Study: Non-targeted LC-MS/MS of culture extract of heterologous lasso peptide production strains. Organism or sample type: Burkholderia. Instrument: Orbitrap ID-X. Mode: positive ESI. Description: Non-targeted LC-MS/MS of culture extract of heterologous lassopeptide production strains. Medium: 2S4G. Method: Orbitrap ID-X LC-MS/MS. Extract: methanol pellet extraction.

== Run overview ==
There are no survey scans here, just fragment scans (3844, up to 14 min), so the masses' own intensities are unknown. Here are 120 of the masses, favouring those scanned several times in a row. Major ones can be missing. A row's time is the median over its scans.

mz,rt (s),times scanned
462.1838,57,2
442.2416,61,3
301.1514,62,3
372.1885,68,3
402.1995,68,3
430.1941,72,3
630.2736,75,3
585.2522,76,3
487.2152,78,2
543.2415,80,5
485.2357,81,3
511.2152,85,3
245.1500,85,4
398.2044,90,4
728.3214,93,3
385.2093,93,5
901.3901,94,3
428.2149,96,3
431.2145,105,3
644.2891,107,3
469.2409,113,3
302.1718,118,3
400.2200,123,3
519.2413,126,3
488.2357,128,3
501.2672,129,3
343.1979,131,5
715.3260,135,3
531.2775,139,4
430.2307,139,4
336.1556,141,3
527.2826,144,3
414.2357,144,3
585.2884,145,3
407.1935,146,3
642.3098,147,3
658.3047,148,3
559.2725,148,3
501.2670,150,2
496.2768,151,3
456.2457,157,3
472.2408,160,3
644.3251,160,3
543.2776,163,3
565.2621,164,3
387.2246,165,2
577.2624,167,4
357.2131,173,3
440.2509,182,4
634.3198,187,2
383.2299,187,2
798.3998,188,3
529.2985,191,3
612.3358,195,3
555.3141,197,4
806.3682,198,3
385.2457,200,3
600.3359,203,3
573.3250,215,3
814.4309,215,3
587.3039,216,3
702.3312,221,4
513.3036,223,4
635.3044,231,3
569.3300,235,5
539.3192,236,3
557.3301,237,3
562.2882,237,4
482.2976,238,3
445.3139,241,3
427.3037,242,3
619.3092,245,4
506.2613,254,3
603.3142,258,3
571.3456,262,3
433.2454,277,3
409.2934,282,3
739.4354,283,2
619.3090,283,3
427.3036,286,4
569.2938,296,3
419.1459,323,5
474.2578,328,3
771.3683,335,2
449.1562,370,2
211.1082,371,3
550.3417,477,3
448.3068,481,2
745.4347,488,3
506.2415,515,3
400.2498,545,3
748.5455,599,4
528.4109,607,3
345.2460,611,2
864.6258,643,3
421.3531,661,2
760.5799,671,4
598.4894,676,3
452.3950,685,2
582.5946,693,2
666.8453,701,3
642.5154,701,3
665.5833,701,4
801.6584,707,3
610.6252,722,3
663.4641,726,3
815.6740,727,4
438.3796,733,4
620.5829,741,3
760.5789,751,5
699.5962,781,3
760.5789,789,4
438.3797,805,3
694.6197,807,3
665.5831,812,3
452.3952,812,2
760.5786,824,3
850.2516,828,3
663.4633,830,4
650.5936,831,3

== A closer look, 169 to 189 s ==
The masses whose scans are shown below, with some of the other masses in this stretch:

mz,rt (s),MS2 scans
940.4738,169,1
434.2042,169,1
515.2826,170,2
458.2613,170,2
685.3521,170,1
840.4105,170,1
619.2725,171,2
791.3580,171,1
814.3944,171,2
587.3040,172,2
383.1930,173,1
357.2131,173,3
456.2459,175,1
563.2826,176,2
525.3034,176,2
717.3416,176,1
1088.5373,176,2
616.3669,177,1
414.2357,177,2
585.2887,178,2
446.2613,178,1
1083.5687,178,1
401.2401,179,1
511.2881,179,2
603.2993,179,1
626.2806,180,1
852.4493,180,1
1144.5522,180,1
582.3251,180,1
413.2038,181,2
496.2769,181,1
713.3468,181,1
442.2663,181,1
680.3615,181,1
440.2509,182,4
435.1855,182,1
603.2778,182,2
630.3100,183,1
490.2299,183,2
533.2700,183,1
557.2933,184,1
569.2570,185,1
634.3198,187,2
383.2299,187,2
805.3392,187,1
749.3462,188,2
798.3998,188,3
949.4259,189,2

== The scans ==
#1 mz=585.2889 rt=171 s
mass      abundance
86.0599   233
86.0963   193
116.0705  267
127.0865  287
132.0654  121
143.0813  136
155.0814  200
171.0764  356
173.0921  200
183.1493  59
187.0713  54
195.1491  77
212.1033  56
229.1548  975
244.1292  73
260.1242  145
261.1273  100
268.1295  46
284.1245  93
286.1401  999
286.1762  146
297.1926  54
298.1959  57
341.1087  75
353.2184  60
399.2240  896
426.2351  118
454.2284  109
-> Ion C25H41N6O10+, likely [M+H]+ of C25H40N6O10; structure open.
Peak formulas, by exact mass: 86.0599 C4H8NO+; 86.0963 C5H12N+; 116.0705 C5H10NO2+; 127.0865 C6H11N2O+; 132.0654 C5H10NO3+; 143.0813 C6H11N2O2+; 155.0814 C7H11N2O2+; 171.0764 C7H11N2O3+; 173.0921 C7H13N2O3+; 183.1493 C10H19N2O+; 187.0713 C7H11N2O4+; 195.1491 C11H19N2O+; 212.1033 C9H14N3O3+; 229.1548 C11H21N2O3+; 244.1292 C10H18N3O4+; 260.1242 C10H18N3O5+; 261.1273 C19H17O+; 268.1295 C12H18N3O4+; 284.1245 C12H18N3O5+; 286.1401 C12H20N3O5+; 286.1762 C13H24N3O4+; 297.1926 C14H25N4O3+; 341.1087 C13H17N4O7+; 454.2284 C20H32N5O7+

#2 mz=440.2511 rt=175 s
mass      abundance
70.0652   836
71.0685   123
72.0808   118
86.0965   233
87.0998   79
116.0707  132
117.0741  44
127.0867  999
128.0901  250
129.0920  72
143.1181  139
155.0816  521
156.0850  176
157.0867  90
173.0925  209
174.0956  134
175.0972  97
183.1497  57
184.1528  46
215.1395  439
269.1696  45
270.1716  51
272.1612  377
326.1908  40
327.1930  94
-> [M+H]+ of C20H33N5O6; a weak lead is CC(C)CC(NC(=O)C1CCCN1C(=O)CN)C(=O)NCC(=O)N1CCCC1C(=O)O or something close to it. Class: Polypeptides.
Peak formulas, by exact mass: 70.0652 C4H8N+; 72.0808 C4H10N+; 86.0965 C5H12N+; 116.0707 C5H10NO2+; 127.0867 C6H11N2O+; 143.1181 C7H15N2O+; 155.0816 C7H11N2O2+; 173.0925 C7H13N2O3+; 183.1497 C10H19N2O+; 215.1395 C10H19N2O3+; 272.1612 C12H22N3O4+

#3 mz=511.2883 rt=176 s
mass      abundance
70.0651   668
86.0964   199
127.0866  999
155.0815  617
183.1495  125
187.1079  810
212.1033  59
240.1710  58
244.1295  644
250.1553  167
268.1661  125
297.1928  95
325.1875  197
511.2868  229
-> Best ion formula, uncertain: C23H39N6O7+.
Ranked candidates for C23H38N6O7 [M+H]+: CC(C)CC(NC(=O)C1CCCN1C(=O)CN)C(=O)NCC(=O)N1CCCC1C(=O)NC(C)C(=O)O (in silico) (10%); none of these (90%)
Peak formulas, by exact mass: 70.0651 C4H8N+; 86.0964 C5H12N+; 127.0866 C6H11N2O+; 155.0815 C7H11N2O2+; 183.1495 C10H19N2O+; 187.1079 C8H15N2O3+; 212.1033 C9H14N3O3+; 240.1710 C12H22N3O2+; 244.1295 C10H18N3O4+; 250.1553 C13H20N3O2+; 268.1661 C13H22N3O3+; 297.1928 C14H25N4O3+; 325.1875 C15H25N4O4+; 511.2868 C23H39N6O7+ (precursor)

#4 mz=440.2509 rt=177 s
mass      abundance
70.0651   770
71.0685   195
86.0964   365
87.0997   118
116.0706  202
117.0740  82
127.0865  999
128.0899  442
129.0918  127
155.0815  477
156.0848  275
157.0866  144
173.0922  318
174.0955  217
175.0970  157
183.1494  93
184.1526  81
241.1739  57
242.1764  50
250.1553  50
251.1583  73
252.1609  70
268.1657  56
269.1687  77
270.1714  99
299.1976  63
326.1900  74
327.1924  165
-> [M+H]+ of C20H33N5O6; a weak lead is CCC(C)C(NC(=O)C1CCCN1C(=O)CN)C(=O)NCC(=O)N1CCCC1C(=O)O or something close to it. Class: Polypeptides.
Ranked candidates for C20H33N5O6 [M+H]+: CCC(C)C(NC(=O)C1CCCN1C(=O)CN)C(=O)NCC(=O)N1CCCC1C(=O)O (18%); CC(C)CC(NC(=O)C1CCCN1C(=O)CN)C(=O)NCC(=O)N1CCCC1C(=O)O (6%); none of these (76%)
Peak formulas, by exact mass: 70.0651 C4H8N+; 86.0964 C5H12N+; 116.0706 C5H10NO2+; 127.0865 C6H11N2O+; 155.0815 C7H11N2O2+; 173.0922 C7H13N2O3+; 183.1494 C10H19N2O+; 250.1553 C13H20N3O2+; 268.1657 C13H22N3O3+; 299.1976 C15H27N2O4+; 327.1924 C16H27N2O5+

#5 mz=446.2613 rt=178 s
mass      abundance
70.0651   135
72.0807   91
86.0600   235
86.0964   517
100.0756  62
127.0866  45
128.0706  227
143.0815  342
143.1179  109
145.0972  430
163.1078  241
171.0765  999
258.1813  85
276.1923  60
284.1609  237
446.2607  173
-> Ion C19H36N5O7+, likely [M+H]+ of C19H35N5O7; structure open.
Peak formulas, by exact mass: 70.0651 C4H8N+; 72.0807 C4H10N+; 86.0600 C4H8NO+; 86.0964 C5H12N+; 100.0756 C5H10NO+; 127.0866 C6H11N2O+; 128.0706 C6H10NO2+; 143.0815 C6H11N2O2+; 143.1179 C7H15N2O+; 145.0972 C6H13N2O2+; 163.1078 C6H15N2O3+; 171.0765 C7H11N2O3+; 258.1813 C12H24N3O3+; 276.1923 C12H26N3O4+; 284.1609 C13H22N3O4+; 446.2607 C19H36N5O7+ (precursor)

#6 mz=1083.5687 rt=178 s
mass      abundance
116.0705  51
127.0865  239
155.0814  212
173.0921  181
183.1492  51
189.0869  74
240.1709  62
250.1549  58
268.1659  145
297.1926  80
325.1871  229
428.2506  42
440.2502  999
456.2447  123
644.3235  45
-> Low-mass fragments fit 173.0921 C7H13N2O3+, 155.0814 C7H11N2O2+, 127.0865 C6H11N2O+, 116.0705 C5H10NO2+.

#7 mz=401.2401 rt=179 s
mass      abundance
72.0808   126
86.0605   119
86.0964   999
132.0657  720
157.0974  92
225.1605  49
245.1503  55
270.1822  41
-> Ion C18H33N4O6+, likely [M+H]+ of C18H32N4O6; structure open.
Peak formulas, by exact mass: 72.0808 C4H10N+; 86.0605 C4H8NO+; 86.0964 C5H12N+; 132.0657 C5H10NO3+; 157.0974 C7H13N2O2+; 225.1605 C12H21N2O2+; 245.1503 C11H21N2O4+; 270.1822 C13H24N3O3+

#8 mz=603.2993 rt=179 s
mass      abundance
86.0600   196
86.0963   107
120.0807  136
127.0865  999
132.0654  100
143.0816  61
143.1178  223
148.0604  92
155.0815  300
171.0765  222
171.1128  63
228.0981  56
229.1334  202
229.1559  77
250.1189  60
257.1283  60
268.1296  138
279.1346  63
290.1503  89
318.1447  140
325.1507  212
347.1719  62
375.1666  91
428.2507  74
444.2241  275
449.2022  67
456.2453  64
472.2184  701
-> Best ion formula, uncertain: C25H43N6O11+. This ion alone may not settle the call.
Peak formulas, by exact mass: 86.0600 C4H8NO+; 86.0963 C5H12N+; 120.0807 C8H10N+; 127.0865 C6H11N2O+; 132.0654 C5H10NO3+; 143.0816 C6H11N2O2+; 143.1178 C7H15N2O+; 148.0604 C5H10NO4+; 155.0815 C7H11N2O2+; 171.0765 C7H11N2O3+; 171.1128 C8H15N2O2+; 228.0981 C9H14N3O4+; 229.1334 C14H17N2O+; 250.1189 C12H16N3O3+; 257.1283 C15H17N2O2+; 268.1296 C12H18N3O4+; 290.1503 C15H20N3O3+; 318.1447 C16H20N3O4+; 347.1719 C17H23N4O4+; 375.1666 C17H27O9+; 449.2022 C20H33O11+

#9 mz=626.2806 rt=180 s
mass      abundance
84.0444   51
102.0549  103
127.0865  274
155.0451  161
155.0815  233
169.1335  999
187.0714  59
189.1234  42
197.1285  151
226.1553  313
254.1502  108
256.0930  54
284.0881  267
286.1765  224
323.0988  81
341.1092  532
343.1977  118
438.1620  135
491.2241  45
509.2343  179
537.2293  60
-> Ion C29H41N5NaO9+, likely [M+Na]+ of C29H41N5O9; structure open. Class: Polypeptides. This ion alone may not settle the call.
Peak formulas, by exact mass: 84.0444 C4H6NO+; 102.0549 C4H8NO2+; 127.0865 C6H11N2O+; 155.0451 C6H7N2O3+; 155.0815 C7H11N2O2+; 169.1335 C9H17N2O+; 187.0714 C7H11N2O4+; 189.1234 C8H17N2O3+; 197.1285 C10H17N2O2+; 226.1553 C11H20N3O2+; 254.1502 C12H20N3O3+; 256.0930 C10H14N3O5+; 284.0881 C11H14N3O6+; 286.1765 C13H24N3O4+; 323.0988 C13H15N4O6+; 341.1092 C13H17N4O7+; 491.2241 C24H36NaO9+; 509.2343 C22H36N3NaO9+•

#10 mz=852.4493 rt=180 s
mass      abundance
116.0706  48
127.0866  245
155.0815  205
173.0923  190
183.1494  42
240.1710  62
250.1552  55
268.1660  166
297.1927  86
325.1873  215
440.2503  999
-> Low-mass fragments fit 173.0923 C7H13N2O3+, 155.0815 C7H11N2O2+, 127.0866 C6H11N2O+.

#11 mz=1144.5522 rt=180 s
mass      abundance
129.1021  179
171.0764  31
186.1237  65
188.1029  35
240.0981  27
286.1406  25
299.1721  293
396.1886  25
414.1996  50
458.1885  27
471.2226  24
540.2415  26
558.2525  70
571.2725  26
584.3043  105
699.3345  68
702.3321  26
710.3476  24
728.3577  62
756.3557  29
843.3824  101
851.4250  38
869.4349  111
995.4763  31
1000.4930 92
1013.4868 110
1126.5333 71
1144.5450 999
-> Low-mass fragments fit 171.0764 C7H11N2O3+, 129.1021 C6H13N2O+.

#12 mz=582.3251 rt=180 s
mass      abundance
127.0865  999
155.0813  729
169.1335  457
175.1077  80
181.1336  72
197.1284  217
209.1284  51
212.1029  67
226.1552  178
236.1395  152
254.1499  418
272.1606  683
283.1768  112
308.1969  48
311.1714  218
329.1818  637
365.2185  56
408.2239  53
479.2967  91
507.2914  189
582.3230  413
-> Ion C26H44N7O8+, likely [M+H]+ of C26H43N7O8; structure open. Class: Polypeptides.
Peak formulas, by exact mass: 127.0865 C6H11N2O+; 155.0813 C7H11N2O2+; 169.1335 C9H17N2O+; 175.1077 C7H15N2O3+; 181.1336 C10H17N2O+; 197.1284 C10H17N2O2+; 209.1284 C11H17N2O2+; 212.1029 C9H14N3O3+; 226.1552 C11H20N3O2+; 236.1395 C12H18N3O2+; 254.1499 C12H20N3O3+; 272.1606 C12H22N3O4+; 283.1768 C13H23N4O3+; 308.1969 C16H26N3O3+; 329.1818 C14H25N4O5+; 408.2239 C19H30N5O5+; 479.2967 C23H39N6O5+; 507.2914 C24H39N6O6+; 582.3230 C26H44N7O8+ (precursor)

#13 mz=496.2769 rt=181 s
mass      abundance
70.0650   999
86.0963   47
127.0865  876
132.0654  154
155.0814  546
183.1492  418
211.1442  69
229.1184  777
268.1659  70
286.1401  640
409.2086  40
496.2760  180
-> Ion C23H38N5O7+, likely [M+H]+ of C23H37N5O7; structure open. Class: Polypeptides.
Ranked candidates for C23H37N5O7 [M+H]+: CC(C)CC(NC(=O)C1CCCN1)C(=O)NCC(=O)N1CCCC1C(=O)N1CC(O)CC1C(=O)O (in silico) (8%); CCC(C)C(NC(=O)C1CCCN1)C(=O)NCC(=O)N1CCCC1C(=O)N1CC(O)CC1C(=O)O (in silico) (3%); none of these (89%)
Peak formulas, by exact mass: 70.0650 C4H8N+; 86.0963 C5H12N+; 127.0865 C6H11N2O+; 132.0654 C5H10NO3+; 155.0814 C7H11N2O2+; 183.1492 C10H19N2O+; 211.1442 C11H19N2O2+; 229.1184 C10H17N2O4+; 268.1659 C13H22N3O3+; 286.1401 C12H20N3O5+; 409.2086 C19H29N4O6+; 496.2760 C23H38N5O7+ (precursor)

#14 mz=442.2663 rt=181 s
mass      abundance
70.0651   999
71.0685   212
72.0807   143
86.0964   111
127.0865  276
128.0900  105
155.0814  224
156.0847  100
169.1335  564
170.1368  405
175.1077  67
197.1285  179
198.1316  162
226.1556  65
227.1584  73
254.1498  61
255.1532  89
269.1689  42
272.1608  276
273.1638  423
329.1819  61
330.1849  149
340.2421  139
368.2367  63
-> Ion C20H36N5O6+, likely [M+H]+ of C20H35N5O6; structure open. Class: Polypeptides.
Peak formulas, by exact mass: 70.0651 C4H8N+; 72.0807 C4H10N+; 86.0964 C5H12N+; 127.0865 C6H11N2O+; 155.0814 C7H11N2O2+; 169.1335 C9H17N2O+; 175.1077 C7H15N2O3+; 197.1285 C10H17N2O2+; 226.1556 C11H20N3O2+; 254.1498 C12H20N3O3+; 272.1608 C12H22N3O4+; 329.1819 C14H25N4O5+

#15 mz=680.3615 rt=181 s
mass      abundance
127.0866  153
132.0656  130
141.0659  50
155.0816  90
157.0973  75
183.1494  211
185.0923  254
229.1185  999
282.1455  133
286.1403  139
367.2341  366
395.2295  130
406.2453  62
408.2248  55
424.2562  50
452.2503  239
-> Ion C31H50N7O10+, likely [M+H]+ of C31H49N7O10; structure open. Class: Polypeptides.
Peak formulas, by exact mass: 127.0866 C6H11N2O+; 132.0656 C5H10NO3+; 141.0659 C6H9N2O2+; 155.0816 C7H11N2O2+; 157.0973 C7H13N2O2+; 183.1494 C10H19N2O+; 185.0923 C8H13N2O3+; 229.1185 C10H17N2O4+; 395.2295 C19H31N4O5+; 408.2248 C19H30N5O5+; 424.2562 C20H34N5O5+

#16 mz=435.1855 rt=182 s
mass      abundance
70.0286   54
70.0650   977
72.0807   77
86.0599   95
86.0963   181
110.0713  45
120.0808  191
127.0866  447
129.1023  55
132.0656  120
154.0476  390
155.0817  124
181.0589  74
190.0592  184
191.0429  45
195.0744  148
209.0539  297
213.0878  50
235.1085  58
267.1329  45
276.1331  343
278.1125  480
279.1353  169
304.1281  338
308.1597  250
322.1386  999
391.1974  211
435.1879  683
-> Low-mass fragments fit 155.0817 C7H11N2O2+, 132.0656 C5H10NO3+, 129.1023 C6H13N2O+, 127.0866 C6H11N2O+, 120.0808 C8H10N+, 86.0963 C5H12N+, 86.0599 C4H8NO+, 72.0807 C4H10N+, 70.0650 C4H8N+, 70.0286 C3H4NO+.

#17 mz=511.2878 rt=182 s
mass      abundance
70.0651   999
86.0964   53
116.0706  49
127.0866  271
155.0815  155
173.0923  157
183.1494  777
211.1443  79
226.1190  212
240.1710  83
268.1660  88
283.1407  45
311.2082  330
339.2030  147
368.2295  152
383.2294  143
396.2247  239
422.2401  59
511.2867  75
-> Ion C23H39N6O7+, likely [M+H]+ of C23H38N6O7; structure open. Class: Polypeptides.
Peak formulas, by exact mass: 70.0651 C4H8N+; 86.0964 C5H12N+; 116.0706 C5H10NO2+; 127.0866 C6H11N2O+; 155.0815 C7H11N2O2+; 173.0923 C7H13N2O3+; 183.1494 C10H19N2O+; 211.1443 C11H19N2O2+; 226.1190 C10H16N3O3+; 240.1710 C12H22N3O2+; 268.1660 C13H22N3O3+; 283.1407 C12H19N4O4+; 311.2082 C15H27N4O3+; 339.2030 C16H27N4O4+; 368.2295 C17H30N5O4+; 383.2294 C18H31N4O5+; 396.2247 C18H30N5O5+; 422.2401 C20H32N5O5+; 511.2867 C23H39N6O7+ (precursor)

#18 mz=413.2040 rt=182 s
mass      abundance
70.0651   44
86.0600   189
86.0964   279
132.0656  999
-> Ion C18H29N4O7+, likely [M+H]+ of C18H28N4O7; structure open.
Peak formulas, by exact mass: 70.0651 C4H8N+; 86.0600 C4H8NO+; 86.0964 C5H12N+; 132.0656 C5H10NO3+

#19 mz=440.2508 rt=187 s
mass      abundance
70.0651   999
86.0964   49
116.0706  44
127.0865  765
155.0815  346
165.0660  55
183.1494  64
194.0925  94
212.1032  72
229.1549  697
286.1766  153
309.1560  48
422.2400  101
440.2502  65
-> Ion C20H34N5O6+, likely [M+H]+ of C20H33N5O6; structure open. Class: Polypeptides.
Peak formulas, by exact mass: 70.0651 C4H8N+; 86.0964 C5H12N+; 116.0706 C5H10NO2+; 127.0865 C6H11N2O+; 155.0815 C7H11N2O2+; 165.0660 C8H9N2O2+; 183.1494 C10H19N2O+; 194.0925 C9H12N3O2+; 212.1032 C9H14N3O3+; 229.1549 C11H21N2O3+; 286.1766 C13H24N3O4+; 309.1560 C14H21N4O4+; 422.2400 C20H32N5O5+; 440.2502 C20H34N5O6+ (precursor)

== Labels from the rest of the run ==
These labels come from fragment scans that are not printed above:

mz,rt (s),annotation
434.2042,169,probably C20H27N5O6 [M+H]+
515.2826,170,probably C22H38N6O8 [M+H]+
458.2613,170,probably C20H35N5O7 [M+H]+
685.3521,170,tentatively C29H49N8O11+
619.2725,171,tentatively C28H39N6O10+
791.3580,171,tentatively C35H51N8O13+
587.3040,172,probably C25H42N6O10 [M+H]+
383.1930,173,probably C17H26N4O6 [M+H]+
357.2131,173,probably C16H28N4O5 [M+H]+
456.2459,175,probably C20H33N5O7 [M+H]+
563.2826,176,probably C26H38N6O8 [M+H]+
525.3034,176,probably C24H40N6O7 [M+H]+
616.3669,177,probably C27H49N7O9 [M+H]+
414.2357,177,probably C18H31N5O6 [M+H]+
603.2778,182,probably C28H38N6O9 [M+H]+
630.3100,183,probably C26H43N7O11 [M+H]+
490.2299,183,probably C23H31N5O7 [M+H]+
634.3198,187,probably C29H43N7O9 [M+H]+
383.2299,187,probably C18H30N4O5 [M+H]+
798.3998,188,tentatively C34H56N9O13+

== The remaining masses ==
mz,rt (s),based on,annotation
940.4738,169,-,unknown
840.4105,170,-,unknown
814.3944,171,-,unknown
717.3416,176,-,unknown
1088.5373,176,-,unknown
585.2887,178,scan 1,probably C25H40N6O10 [M+H]+
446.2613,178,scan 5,probably C19H35N5O7 [M+H]+
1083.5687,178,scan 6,unknown
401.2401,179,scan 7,probably C18H32N4O6 [M+H]+
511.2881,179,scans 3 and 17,probably C23H38N6O7 [M+H]+
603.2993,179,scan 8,tentatively C25H43N6O11+
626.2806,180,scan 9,probably C29H41N5O9 [M+Na]+
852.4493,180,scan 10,unknown
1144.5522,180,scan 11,unknown
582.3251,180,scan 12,probably C26H43N7O8 [M+H]+
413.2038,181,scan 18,probably C18H28N4O7 [M+H]+
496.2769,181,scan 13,probably C23H37N5O7 [M+H]+
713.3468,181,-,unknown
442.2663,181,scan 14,probably C20H35N5O6 [M+H]+
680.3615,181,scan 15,probably C31H49N7O10 [M+H]+
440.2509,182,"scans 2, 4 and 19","tentatively CC(C)CC(NC(=O)C1CCCN1C(=O)CN)C(=O)NCC(=O)N1CCCC1C(=O)O or an isomer, C20H33N5O6 [M+H]+"
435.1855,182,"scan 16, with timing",probably [M+Na]+ of the molecule that gives 413.2038 (C18H28N4O7)
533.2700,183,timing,probably [M+Na]+ of the molecule that gives 511.2881 (C23H38N6O7)
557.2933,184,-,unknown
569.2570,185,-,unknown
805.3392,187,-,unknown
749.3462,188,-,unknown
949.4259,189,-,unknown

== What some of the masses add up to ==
- At 179 s, 2 masses probably come from one molecule, C23H38N6O7: 511.2881 [M+H]+ and 533.2700 [M+Na]+.
- At 181 s, 2 masses probably come from one molecule, C18H28N4O7: 413.2038 [M+H]+ and 435.1855 [M+Na]+.